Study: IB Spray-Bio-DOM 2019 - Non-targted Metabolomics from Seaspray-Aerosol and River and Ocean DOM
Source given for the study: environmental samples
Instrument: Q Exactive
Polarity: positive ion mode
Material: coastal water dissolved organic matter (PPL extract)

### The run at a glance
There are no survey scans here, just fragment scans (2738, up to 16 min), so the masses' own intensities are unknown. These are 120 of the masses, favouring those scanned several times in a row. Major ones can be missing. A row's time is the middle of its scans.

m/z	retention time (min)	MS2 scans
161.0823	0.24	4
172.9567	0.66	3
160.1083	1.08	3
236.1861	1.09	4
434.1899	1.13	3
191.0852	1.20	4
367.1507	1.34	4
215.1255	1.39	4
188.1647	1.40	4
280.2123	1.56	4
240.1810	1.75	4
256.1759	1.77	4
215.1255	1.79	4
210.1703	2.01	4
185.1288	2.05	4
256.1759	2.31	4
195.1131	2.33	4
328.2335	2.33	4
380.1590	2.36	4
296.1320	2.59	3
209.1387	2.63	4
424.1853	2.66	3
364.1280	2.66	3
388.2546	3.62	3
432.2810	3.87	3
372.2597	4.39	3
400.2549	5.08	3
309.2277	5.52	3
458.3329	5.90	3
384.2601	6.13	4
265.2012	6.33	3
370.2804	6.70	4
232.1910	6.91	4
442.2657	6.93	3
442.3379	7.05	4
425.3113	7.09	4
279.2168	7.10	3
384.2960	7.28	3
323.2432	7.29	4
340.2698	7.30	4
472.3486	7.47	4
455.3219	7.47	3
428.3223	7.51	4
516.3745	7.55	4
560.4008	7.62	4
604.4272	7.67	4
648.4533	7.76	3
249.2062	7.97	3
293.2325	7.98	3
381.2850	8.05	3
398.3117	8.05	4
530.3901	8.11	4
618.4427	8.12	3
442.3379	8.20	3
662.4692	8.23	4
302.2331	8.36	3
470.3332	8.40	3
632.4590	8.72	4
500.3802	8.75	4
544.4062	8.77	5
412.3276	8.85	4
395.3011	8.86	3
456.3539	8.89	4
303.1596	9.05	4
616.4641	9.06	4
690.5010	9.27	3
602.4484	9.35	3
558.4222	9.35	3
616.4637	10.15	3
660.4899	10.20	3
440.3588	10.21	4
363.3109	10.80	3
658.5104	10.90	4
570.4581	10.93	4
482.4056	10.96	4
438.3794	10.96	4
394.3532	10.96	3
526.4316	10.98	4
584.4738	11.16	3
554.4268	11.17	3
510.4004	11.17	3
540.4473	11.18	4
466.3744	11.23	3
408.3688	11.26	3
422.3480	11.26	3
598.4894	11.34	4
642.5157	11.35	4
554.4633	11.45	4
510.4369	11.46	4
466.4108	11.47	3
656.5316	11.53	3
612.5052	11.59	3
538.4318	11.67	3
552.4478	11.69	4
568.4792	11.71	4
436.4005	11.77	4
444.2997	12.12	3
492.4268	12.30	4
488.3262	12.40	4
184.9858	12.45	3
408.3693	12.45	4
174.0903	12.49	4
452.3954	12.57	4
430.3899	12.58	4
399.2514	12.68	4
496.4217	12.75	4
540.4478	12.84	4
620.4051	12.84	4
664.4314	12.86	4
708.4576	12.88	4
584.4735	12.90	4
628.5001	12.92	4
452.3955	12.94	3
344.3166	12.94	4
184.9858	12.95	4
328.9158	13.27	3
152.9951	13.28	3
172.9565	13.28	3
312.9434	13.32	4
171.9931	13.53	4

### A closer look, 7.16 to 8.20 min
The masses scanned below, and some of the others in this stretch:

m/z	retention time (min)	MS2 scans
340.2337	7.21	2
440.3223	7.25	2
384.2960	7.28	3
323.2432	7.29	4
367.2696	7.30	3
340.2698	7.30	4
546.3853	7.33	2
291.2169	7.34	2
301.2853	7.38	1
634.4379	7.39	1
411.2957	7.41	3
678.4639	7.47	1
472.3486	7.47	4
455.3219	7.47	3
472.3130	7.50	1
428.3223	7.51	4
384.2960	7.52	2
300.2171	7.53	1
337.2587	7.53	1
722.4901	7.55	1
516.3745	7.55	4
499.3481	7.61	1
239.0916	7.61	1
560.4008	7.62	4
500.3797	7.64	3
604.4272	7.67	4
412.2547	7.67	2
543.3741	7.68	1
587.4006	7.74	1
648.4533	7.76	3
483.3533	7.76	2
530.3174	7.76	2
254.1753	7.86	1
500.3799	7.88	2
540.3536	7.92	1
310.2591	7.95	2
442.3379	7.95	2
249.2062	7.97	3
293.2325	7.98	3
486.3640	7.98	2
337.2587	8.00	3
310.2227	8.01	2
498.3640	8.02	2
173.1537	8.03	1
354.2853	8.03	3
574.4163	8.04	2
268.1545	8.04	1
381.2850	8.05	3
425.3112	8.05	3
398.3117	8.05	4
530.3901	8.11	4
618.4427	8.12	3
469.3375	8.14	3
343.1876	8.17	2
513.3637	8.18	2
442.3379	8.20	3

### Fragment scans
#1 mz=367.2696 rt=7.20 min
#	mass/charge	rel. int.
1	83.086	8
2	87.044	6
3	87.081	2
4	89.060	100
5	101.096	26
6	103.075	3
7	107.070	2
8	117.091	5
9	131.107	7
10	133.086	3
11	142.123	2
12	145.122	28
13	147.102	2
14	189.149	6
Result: Likely formula C18H38O7 ([M+H]+, ion C18H39O7+). Class: Organooxygen compounds.
Peaks: 189.149 = C10H21O3+; 145.122 = C8H17O2+; 131.107 = C7H15O2+; 117.091 = C6H13O2+; 101.096 = C6H13O+; 89.060 = C4H9O2+; 87.044 = C4H7O2+; 83.086 = C6H11+

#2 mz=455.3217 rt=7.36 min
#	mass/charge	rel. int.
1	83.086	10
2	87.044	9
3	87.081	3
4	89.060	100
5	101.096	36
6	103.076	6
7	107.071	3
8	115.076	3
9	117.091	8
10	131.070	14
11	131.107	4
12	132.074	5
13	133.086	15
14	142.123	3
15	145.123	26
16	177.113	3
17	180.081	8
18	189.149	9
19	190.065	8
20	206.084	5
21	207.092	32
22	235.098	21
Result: The ion is C22H47O9+. Class: Organooxygen compounds.
Peaks: 189.149 = C10H21O3+; 145.123 = C8H17O2+; 131.070 = C6H11O3+; 117.091 = C6H13O2+; 103.076 = C5H11O2+; 101.096 = C6H13O+; 89.060 = C4H9O2+; 87.044 = C4H7O2+; 83.086 = C6H11+

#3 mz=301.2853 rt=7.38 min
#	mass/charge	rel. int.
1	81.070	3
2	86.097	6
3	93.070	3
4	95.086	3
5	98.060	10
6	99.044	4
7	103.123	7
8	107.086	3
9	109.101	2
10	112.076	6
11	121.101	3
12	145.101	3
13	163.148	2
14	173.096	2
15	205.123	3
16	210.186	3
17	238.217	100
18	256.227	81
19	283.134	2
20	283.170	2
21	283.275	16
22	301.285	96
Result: Likely formula C17H36N2O2 ([M+H]+, ion C17H37N2O2+).
Peaks: 301.285 = C17H37N2O2+ (precursor); 283.275 = C17H35N2O+; 256.227 = C15H30NO2+; 238.217 = C15H28NO+; 112.076 = C6H10NO+; 103.123 = C5H15N2+; 98.060 = C5H8NO+; 86.097 = C5H12N+

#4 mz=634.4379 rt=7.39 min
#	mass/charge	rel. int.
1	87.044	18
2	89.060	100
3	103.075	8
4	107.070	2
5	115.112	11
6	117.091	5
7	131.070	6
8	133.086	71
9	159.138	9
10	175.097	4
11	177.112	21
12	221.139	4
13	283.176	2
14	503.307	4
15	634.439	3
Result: Likely formula C29H60O13 ([M+NH4]+, ion C29H64NO13+). Class: Organooxygen compounds.
Peaks: 634.439 = C29H64NO13+ (precursor); 503.307 = C22H47O12+; 177.112 = C8H17O4+; 175.097 = C8H15O4+; 159.138 = C9H19O2+; 131.070 = C6H11O3+; 117.091 = C6H13O2+; 115.112 = C7H15O+; 103.075 = C5H11O2+; 89.060 = C4H9O2+; 87.044 = C4H7O2+
Chance of each structure for C29H60O13 [M+NH4]+: CCC(C)COCCOCCOCCOCCOCCOCCOCCOCCOCCOCCOCCOCCO (0.24); CCCCCOCCOCCOCCOCCOCCOCCOCCOCCOCCOCCOCCOCCO (0.22); CC(C)CCOCCOCCOCCOCCOCCOCCOCCOCCOCCOCCOCCOCCO (in silico) (0.03); other (0.51)

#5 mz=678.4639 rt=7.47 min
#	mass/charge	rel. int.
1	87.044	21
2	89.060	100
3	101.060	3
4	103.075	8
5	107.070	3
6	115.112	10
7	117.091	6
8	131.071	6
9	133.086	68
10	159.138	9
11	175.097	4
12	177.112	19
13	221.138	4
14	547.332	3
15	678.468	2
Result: By mass alone: 159.138 C9H19O2+, 131.071 C6H11O3+, 117.091 C6H13O2+, 115.112 C7H15O+, 103.075 C5H11O2+, 89.060 C4H9O2+, 87.044 C4H7O2+. Commonly read as 89.060 (polyethylene glycol unit), though other structures fit. Ranked ion formulas (unconfirmed): C35H70NO7P2+ 0.41.

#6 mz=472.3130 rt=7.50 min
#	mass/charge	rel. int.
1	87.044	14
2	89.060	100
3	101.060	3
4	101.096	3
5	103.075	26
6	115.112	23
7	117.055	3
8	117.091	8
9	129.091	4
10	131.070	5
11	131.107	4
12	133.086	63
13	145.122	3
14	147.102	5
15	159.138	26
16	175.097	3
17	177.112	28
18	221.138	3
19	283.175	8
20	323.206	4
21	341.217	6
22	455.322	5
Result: Best ion formula, uncertain: C21H46NO10+. Another ion of the same compound would help confirm this.
Peaks: 341.217 = C15H33O8+; 283.175 = C12H27O7+; 177.112 = C8H17O4+; 159.138 = C9H19O2+; 147.102 = C7H15O3+; 131.107 = C7H15O2+; 131.070 = C6H11O3+; 117.091 = C6H13O2+; 115.112 = C7H15O+; 103.075 = C5H11O2+; 89.060 = C4H9O2+; 87.044 = C4H7O2+

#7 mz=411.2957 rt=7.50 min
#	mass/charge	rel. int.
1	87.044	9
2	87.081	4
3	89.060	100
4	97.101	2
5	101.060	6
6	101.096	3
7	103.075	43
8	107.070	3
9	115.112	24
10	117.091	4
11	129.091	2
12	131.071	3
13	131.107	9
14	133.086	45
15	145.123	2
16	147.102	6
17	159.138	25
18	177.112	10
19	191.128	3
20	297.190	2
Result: Likely formula C20H42O8 ([M+H]+, ion C20H43O8+). Class: Organooxygen compounds.
Peaks: 177.112 = C8H17O4+; 159.138 = C9H19O2+; 147.102 = C7H15O3+; 131.107 = C7H15O2+; 117.091 = C6H13O2+; 115.112 = C7H15O+; 103.075 = C5H11O2+; 101.060 = C5H9O2+; 89.060 = C4H9O2+; 87.081 = C5H11O+; 87.044 = C4H7O2+

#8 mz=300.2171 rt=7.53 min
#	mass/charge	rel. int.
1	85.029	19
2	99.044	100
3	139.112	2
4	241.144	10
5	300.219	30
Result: The ion is C16H30NO4+. Class: Fatty Acyls.
Peaks: 300.219 = C16H30NO4+ (precursor); 241.144 = C13H21O4+; 99.044 = C5H7O2+; 85.029 = C4H5O2+

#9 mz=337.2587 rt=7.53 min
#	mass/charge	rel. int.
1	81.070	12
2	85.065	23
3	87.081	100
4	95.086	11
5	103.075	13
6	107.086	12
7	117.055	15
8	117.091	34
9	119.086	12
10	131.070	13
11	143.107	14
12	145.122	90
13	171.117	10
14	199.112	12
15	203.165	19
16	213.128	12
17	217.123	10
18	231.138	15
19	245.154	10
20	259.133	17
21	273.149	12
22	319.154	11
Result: Likely formula C17H36O6 ([M+H]+, ion C17H37O6+). Class: Organooxygen compounds.
Peaks: 203.165 = C11H23O3+; 171.117 = C13H15+; 145.122 = C8H17O2+; 143.107 = C8H15O2+; 131.070 = C6H11O3+; 119.086 = C9H11+; 117.091 = C6H13O2+; 117.055 = C5H9O3+; 107.086 = C8H11+; 103.075 = C5H11O2+; 95.086 = C7H11+; 87.081 = C5H11O+; 85.065 = C5H9O+; 81.070 = C6H9+
Chance of each structure for C17H36O6 [M+H]+: CCOCC(C)OCC(C)OCC(C)OCC(C)OCC(C)O (0.34); CCOC(C)COC(C)COC(C)COC(C)COC(C)CO (0.13); other (0.53)

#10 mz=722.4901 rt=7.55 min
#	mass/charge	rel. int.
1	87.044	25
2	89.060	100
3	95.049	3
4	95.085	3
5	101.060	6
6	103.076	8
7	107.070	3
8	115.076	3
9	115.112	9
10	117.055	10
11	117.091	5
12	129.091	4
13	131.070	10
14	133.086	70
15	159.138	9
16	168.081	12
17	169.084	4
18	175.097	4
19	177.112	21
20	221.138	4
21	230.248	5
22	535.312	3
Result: By mass alone: 159.138 C9H19O2+, 131.070 C6H11O3+, 117.091 C6H13O2+, 117.055 C5H9O3+, 115.112 C7H15O+, 103.076 C5H11O2+, 101.060 C5H9O2+, 89.060 C4H9O2+, 87.044 C4H7O2+. Commonly read as 89.060 (polyethylene glycol unit), though other structures fit.

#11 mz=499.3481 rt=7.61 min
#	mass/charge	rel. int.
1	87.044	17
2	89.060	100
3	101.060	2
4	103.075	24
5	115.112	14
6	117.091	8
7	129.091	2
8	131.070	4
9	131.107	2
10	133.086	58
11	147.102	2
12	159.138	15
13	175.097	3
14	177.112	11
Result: The ion is C24H51O10+. Class: Organooxygen compounds.
Peaks: 177.112 = C8H17O4+; 159.138 = C9H19O2+; 131.070 = C6H11O3+; 117.091 = C6H13O2+; 115.112 = C7H15O+; 103.075 = C5H11O2+; 89.060 = C4H9O2+; 87.044 = C4H7O2+

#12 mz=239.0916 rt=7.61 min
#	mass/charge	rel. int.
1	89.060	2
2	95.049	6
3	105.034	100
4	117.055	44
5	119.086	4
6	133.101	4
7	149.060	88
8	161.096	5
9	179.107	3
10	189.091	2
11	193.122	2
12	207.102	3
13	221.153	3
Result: Likely formula C12H14O5 ([M+H]+, ion C12H15O5+). Class: Benzene and substituted derivatives.
Peaks: 161.096 = C11H13O+; 149.060 = C9H9O2+; 117.055 = C5H9O3+; 105.034 = C7H5O+; 95.049 = C6H7O+

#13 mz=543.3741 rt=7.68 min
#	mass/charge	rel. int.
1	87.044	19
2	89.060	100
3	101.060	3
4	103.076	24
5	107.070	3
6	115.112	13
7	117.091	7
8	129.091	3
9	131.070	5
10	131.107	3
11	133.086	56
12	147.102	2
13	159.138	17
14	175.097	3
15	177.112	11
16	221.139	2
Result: The ion is C26H55O11+. Class: Organooxygen compounds.
Peaks: 177.112 = C8H17O4+; 159.138 = C9H19O2+; 131.070 = C6H11O3+; 117.091 = C6H13O2+; 115.112 = C7H15O+; 103.076 = C5H11O2+; 89.060 = C4H9O2+; 87.044 = C4H7O2+

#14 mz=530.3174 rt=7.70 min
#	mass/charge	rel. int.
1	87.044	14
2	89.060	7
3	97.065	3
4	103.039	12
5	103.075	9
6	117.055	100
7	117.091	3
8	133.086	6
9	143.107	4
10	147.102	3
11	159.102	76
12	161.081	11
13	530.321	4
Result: Likely formula C23H44O12 ([M+NH4]+, ion C23H48NO12+). Class: Carboxylic acids and derivatives. This scan alone may not settle the call.
Peaks: 530.321 = C23H48NO12+ (precursor); 161.081 = C7H13O4+; 159.102 = C8H15O3+; 117.055 = C5H9O3+; 103.075 = C5H11O2+; 103.039 = C4H7O3+; 89.060 = C4H9O2+; 87.044 = C4H7O2+

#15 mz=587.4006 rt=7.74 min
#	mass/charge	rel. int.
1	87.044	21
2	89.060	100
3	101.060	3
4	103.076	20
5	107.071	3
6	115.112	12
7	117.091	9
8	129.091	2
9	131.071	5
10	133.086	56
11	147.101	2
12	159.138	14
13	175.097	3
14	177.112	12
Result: The ion is C28H59O12+. Class: Organooxygen compounds.
Peaks: 177.112 = C8H17O4+; 159.138 = C9H19O2+; 131.071 = C6H11O3+; 117.091 = C6H13O2+; 115.112 = C7H15O+; 103.076 = C5H11O2+; 89.060 = C4H9O2+; 87.044 = C4H7O2+

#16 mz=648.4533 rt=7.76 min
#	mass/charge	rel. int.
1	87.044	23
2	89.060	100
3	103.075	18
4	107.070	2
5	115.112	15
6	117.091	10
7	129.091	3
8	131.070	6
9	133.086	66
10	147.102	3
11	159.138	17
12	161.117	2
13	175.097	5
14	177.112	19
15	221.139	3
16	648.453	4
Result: Likely formula C30H62O13 ([M+NH4]+, ion C30H66NO13+). Class: Organooxygen compounds.
Peaks: 648.453 = C30H66NO13+ (precursor); 177.112 = C8H17O4+; 175.097 = C8H15O4+; 159.138 = C9H19O2+; 131.070 = C6H11O3+; 117.091 = C6H13O2+; 115.112 = C7H15O+; 103.075 = C5H11O2+; 89.060 = C4H9O2+; 87.044 = C4H7O2+

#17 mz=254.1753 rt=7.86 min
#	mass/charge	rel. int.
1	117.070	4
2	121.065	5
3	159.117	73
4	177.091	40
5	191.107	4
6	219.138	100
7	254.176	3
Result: Likely formula C14H20O3 ([M+NH4]+, ion C14H24NO3+). Class: Prenol lipids.
Peaks: 254.176 = C14H24NO3+ (precursor); 219.138 = C14H19O2+; 177.091 = C11H13O2+; 159.117 = C12H15+; 121.065 = C8H9O+

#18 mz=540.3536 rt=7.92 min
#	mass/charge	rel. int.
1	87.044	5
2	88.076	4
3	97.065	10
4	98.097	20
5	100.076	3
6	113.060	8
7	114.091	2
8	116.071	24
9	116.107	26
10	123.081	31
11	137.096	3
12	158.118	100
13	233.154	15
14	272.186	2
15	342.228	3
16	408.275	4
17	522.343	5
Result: Likely formula C29H49NO8 ([M+H]+, ion C29H50NO8+). Class: Organooxygen compounds.
Peaks: 522.343 = C29H48NO7+; 233.154 = C15H21O2+; 158.118 = C8H16NO2+; 123.081 = C8H11O+; 116.107 = C6H14NO+; 116.071 = C5H10NO2+; 113.060 = C6H9O2+; 98.097 = C6H12N+; 97.065 = C6H9O+; 87.044 = C4H7O2+
Chance of each structure: Erythralosamine, CCC1OC(=O)C(C)C(O)C(C)C(OC2OC(C)CC(N(C)C)C2O)C2(C)CC(C)C3(OC1(C)C=C3C)O2 as [M+H]+ (0.23); CCC1OC(=O)C(C)C(=O)C(C)C(OC2OC(C)CC(N(C)C)C2O)C(C)CC(C)C(=O)C(C)=CC1(C)O as [M+H]+ (0.12); CCC(O)C(C)(O)C1OC(=O)C(C)C(O)C(C)C(OC2OC(C)CC(N(C)C)C2O)C2(C)CC(C)=C(O2)C1C as [M+H-H2O]+ (0.07); other (0.58)

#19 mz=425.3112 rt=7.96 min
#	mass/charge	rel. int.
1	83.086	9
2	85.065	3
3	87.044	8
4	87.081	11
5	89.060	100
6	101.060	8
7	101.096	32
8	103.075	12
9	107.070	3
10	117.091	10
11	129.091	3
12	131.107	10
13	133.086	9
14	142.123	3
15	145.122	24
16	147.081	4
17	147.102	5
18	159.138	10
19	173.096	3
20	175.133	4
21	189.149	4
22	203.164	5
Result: Likely formula C21H44O8 ([M+H]+, ion C21H45O8+).
Peaks: 203.164 = C11H23O3+; 189.149 = C10H21O3+; 159.138 = C9H19O2+; 147.102 = C7H15O3+; 145.122 = C8H17O2+; 131.107 = C7H15O2+; 117.091 = C6H13O2+; 103.075 = C5H11O2+; 101.096 = C6H13O+; 101.060 = C5H9O2+; 89.060 = C4H9O2+; 87.081 = C5H11O+; 87.044 = C4H7O2+; 83.086 = C6H11+
Chance of each structure for C21H44O8 [M+H]+: CCCCOCCOCCOCCOCCOCCOCCOCCOC(C)C (0.07); CCCCOCCOCCOCCOCCOCCOCCOCCOCCC (in silico) (0.06); other (0.87)

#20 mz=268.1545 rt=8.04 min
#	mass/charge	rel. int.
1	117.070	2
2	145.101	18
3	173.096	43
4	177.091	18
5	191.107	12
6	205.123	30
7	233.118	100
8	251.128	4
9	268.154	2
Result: The ion is C14H22NO4+.
Peaks: 268.154 = C14H22NO4+ (precursor); 233.118 = C14H17O3+; 205.123 = C13H17O2+; 191.107 = C12H15O2+; 177.091 = C11H13O2+; 173.096 = C12H13O+; 145.101 = C11H13+

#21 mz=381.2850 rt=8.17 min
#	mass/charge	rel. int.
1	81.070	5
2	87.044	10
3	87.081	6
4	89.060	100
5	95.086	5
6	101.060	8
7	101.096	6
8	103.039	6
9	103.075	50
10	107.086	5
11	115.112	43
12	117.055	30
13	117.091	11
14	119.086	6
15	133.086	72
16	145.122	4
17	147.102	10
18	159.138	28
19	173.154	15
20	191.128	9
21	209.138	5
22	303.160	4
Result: Likely formula C19H40O7 ([M+H]+, ion C19H41O7+). Class: Organooxygen compounds.
Peaks: 209.138 = C9H21O5+; 191.128 = C9H19O4+; 173.154 = C10H21O2+; 159.138 = C9H19O2+; 147.102 = C7H15O3+; 145.122 = C8H17O2+; 119.086 = C9H11+; 117.091 = C6H13O2+; 117.055 = C5H9O3+; 115.112 = C7H15O+; 107.086 = C8H11+; 103.075 = C5H11O2+; 103.039 = C4H7O3+; 101.096 = C6H13O+; 101.060 = C5H9O2+; 95.086 = C7H11+; 89.060 = C4H9O2+; 87.081 = C5H11O+; 87.044 = C4H7O2+; 81.070 = C6H9+

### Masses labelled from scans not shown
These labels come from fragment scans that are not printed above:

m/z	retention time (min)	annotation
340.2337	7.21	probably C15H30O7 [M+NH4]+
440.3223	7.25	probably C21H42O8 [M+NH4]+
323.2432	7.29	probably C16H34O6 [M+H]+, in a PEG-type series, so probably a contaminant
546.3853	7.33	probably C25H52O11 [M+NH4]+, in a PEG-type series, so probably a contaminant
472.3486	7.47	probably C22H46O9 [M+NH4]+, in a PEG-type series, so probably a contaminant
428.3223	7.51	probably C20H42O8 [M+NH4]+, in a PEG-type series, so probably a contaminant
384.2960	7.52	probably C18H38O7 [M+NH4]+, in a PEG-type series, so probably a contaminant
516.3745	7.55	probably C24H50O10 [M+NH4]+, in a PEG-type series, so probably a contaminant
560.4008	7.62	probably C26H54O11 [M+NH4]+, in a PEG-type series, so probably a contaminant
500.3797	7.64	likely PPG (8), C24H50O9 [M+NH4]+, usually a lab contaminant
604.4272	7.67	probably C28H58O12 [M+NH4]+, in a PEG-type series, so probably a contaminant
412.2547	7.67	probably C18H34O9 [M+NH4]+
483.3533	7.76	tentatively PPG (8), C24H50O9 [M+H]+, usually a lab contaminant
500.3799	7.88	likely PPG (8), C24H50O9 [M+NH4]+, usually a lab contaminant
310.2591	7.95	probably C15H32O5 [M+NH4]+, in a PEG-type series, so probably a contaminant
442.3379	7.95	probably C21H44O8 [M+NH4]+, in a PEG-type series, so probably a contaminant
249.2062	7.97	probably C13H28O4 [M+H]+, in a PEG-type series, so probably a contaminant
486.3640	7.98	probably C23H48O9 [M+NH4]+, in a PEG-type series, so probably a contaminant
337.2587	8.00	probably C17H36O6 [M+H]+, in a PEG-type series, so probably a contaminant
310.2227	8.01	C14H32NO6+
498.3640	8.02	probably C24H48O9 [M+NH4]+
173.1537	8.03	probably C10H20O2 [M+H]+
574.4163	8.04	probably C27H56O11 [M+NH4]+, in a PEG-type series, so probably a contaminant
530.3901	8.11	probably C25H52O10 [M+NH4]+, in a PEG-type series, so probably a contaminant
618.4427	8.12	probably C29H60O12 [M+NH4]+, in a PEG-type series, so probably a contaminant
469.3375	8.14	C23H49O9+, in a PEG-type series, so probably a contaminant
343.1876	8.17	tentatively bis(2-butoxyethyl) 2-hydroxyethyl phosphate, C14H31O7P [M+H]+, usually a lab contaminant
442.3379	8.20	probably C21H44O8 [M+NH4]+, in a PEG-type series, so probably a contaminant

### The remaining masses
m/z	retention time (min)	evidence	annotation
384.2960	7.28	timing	probably [M+NH4]+ of the molecule that gives 367.2696 (C18H38O7), in a PEG-type series, so probably a contaminant
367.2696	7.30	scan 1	probably C18H38O7 [M+H]+, in a PEG-type series, so probably a contaminant
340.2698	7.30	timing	probably [M+NH4]+ of the molecule that gives 323.2432 (C16H34O6), in a PEG-type series, so probably a contaminant
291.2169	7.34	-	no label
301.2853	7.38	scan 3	probably C17H36N2O2 [M+H]+
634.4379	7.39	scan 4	probably C29H60O13 [M+NH4]+, in a PEG-type series, so probably a contaminant
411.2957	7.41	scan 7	probably C20H42O8 [M+H]+, in a PEG-type series, so probably a contaminant
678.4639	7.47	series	probably an ethoxylated polymer, one of a series with steps of C2H4O
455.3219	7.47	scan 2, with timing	probably [M+H]+ of the molecule that gives 472.3486 (C22H46O9), in a PEG-type series, so probably a contaminant
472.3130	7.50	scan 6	tentatively C21H46NO10+
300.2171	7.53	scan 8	C16H30NO4+
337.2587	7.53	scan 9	probably C17H36O6 [M+H]+, in a PEG-type series, so probably a contaminant
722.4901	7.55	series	probably an ethoxylated polymer, one of a series with steps of C2H4O
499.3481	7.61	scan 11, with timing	probably [M+H]+ of the molecule that gives 516.3745 (C24H50O10), in a PEG-type series, so probably a contaminant
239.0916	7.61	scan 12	probably C12H14O5 [M+H]+
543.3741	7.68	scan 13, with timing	probably [M+H]+ of the molecule that gives 560.4008 (C26H54O11), in a PEG-type series, so probably a contaminant
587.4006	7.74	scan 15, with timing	probably [M+H]+ of the molecule that gives 604.4272 (C28H58O12), in a PEG-type series, so probably a contaminant
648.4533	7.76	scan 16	probably C30H62O13 [M+NH4]+, in a PEG-type series, so probably a contaminant
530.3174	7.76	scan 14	probably C23H44O12 [M+NH4]+
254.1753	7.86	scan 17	probably C14H20O3 [M+NH4]+
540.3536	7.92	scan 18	probably C29H49NO8 [M+H]+
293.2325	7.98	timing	probably [M+H]+ of the molecule that gives 310.2591 (C15H32O5), in a PEG-type series, so probably a contaminant
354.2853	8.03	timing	probably [M+NH4]+ of the molecule that gives 337.2587 (C17H36O6), in a PEG-type series, so probably a contaminant
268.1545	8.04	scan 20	C14H22NO4+
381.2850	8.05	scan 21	probably C19H40O7 [M+H]+, in a PEG-type series, so probably a contaminant
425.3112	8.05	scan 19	probably C21H44O8 [M+H]+, in a PEG-type series, so probably a contaminant
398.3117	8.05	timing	probably [M+NH4]+ of the molecule that gives 381.2850 (C19H40O7), in a PEG-type series, so probably a contaminant
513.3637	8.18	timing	probably [M+H]+ of the molecule that gives 530.3901 (C25H52O10), in a PEG-type series, so probably a contaminant

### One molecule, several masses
- At 7.29 min, 2 masses probably come from one molecule, C16H34O6, in a PEG-type series, so probably a contaminant: 323.2432 [M+H]+ and 340.2698 [M+NH4]+.
- At 7.30 min, 2 masses probably come from one molecule, C18H38O7, in a PEG-type series, so probably a contaminant: 367.2696 [M+H]+ and 384.2960 [M+NH4]+.
- At 7.47 min, 2 masses probably come from one molecule, C22H46O9, in a PEG-type series, so probably a contaminant: 472.3486 [M+NH4]+ and 455.3219 [M+H]+.
- At 7.55 min, 2 masses probably come from one molecule, C24H50O10, in a PEG-type series, so probably a contaminant: 516.3745 [M+NH4]+ and 499.3481 [M+H]+.
- At 7.62 min, 2 masses probably come from one molecule, C26H54O11, in a PEG-type series, so probably a contaminant: 560.4008 [M+NH4]+ and 543.3741 [M+H]+.
- At 7.67 min, 2 masses probably come from one molecule, C28H58O12, in a PEG-type series, so probably a contaminant: 604.4272 [M+NH4]+ and 587.4006 [M+H]+.
- At 7.95 min, 2 masses probably come from one molecule, C15H32O5, in a PEG-type series, so probably a contaminant: 310.2591 [M+NH4]+ and 293.2325 [M+H]+.
- At 8.00 min, 2 masses probably come from one molecule, C17H36O6, in a PEG-type series, so probably a contaminant: 337.2587 [M+H]+ and 354.2853 [M+NH4]+.
- At 8.05 min, 2 masses probably come from one molecule, C19H40O7, in a PEG-type series, so probably a contaminant: 381.2850 [M+H]+ and 398.3117 [M+NH4]+.
- At 8.11 min, 2 masses probably come from one molecule, C25H52O10, in a PEG-type series, so probably a contaminant: 530.3901 [M+NH4]+ and 513.3637 [M+H]+.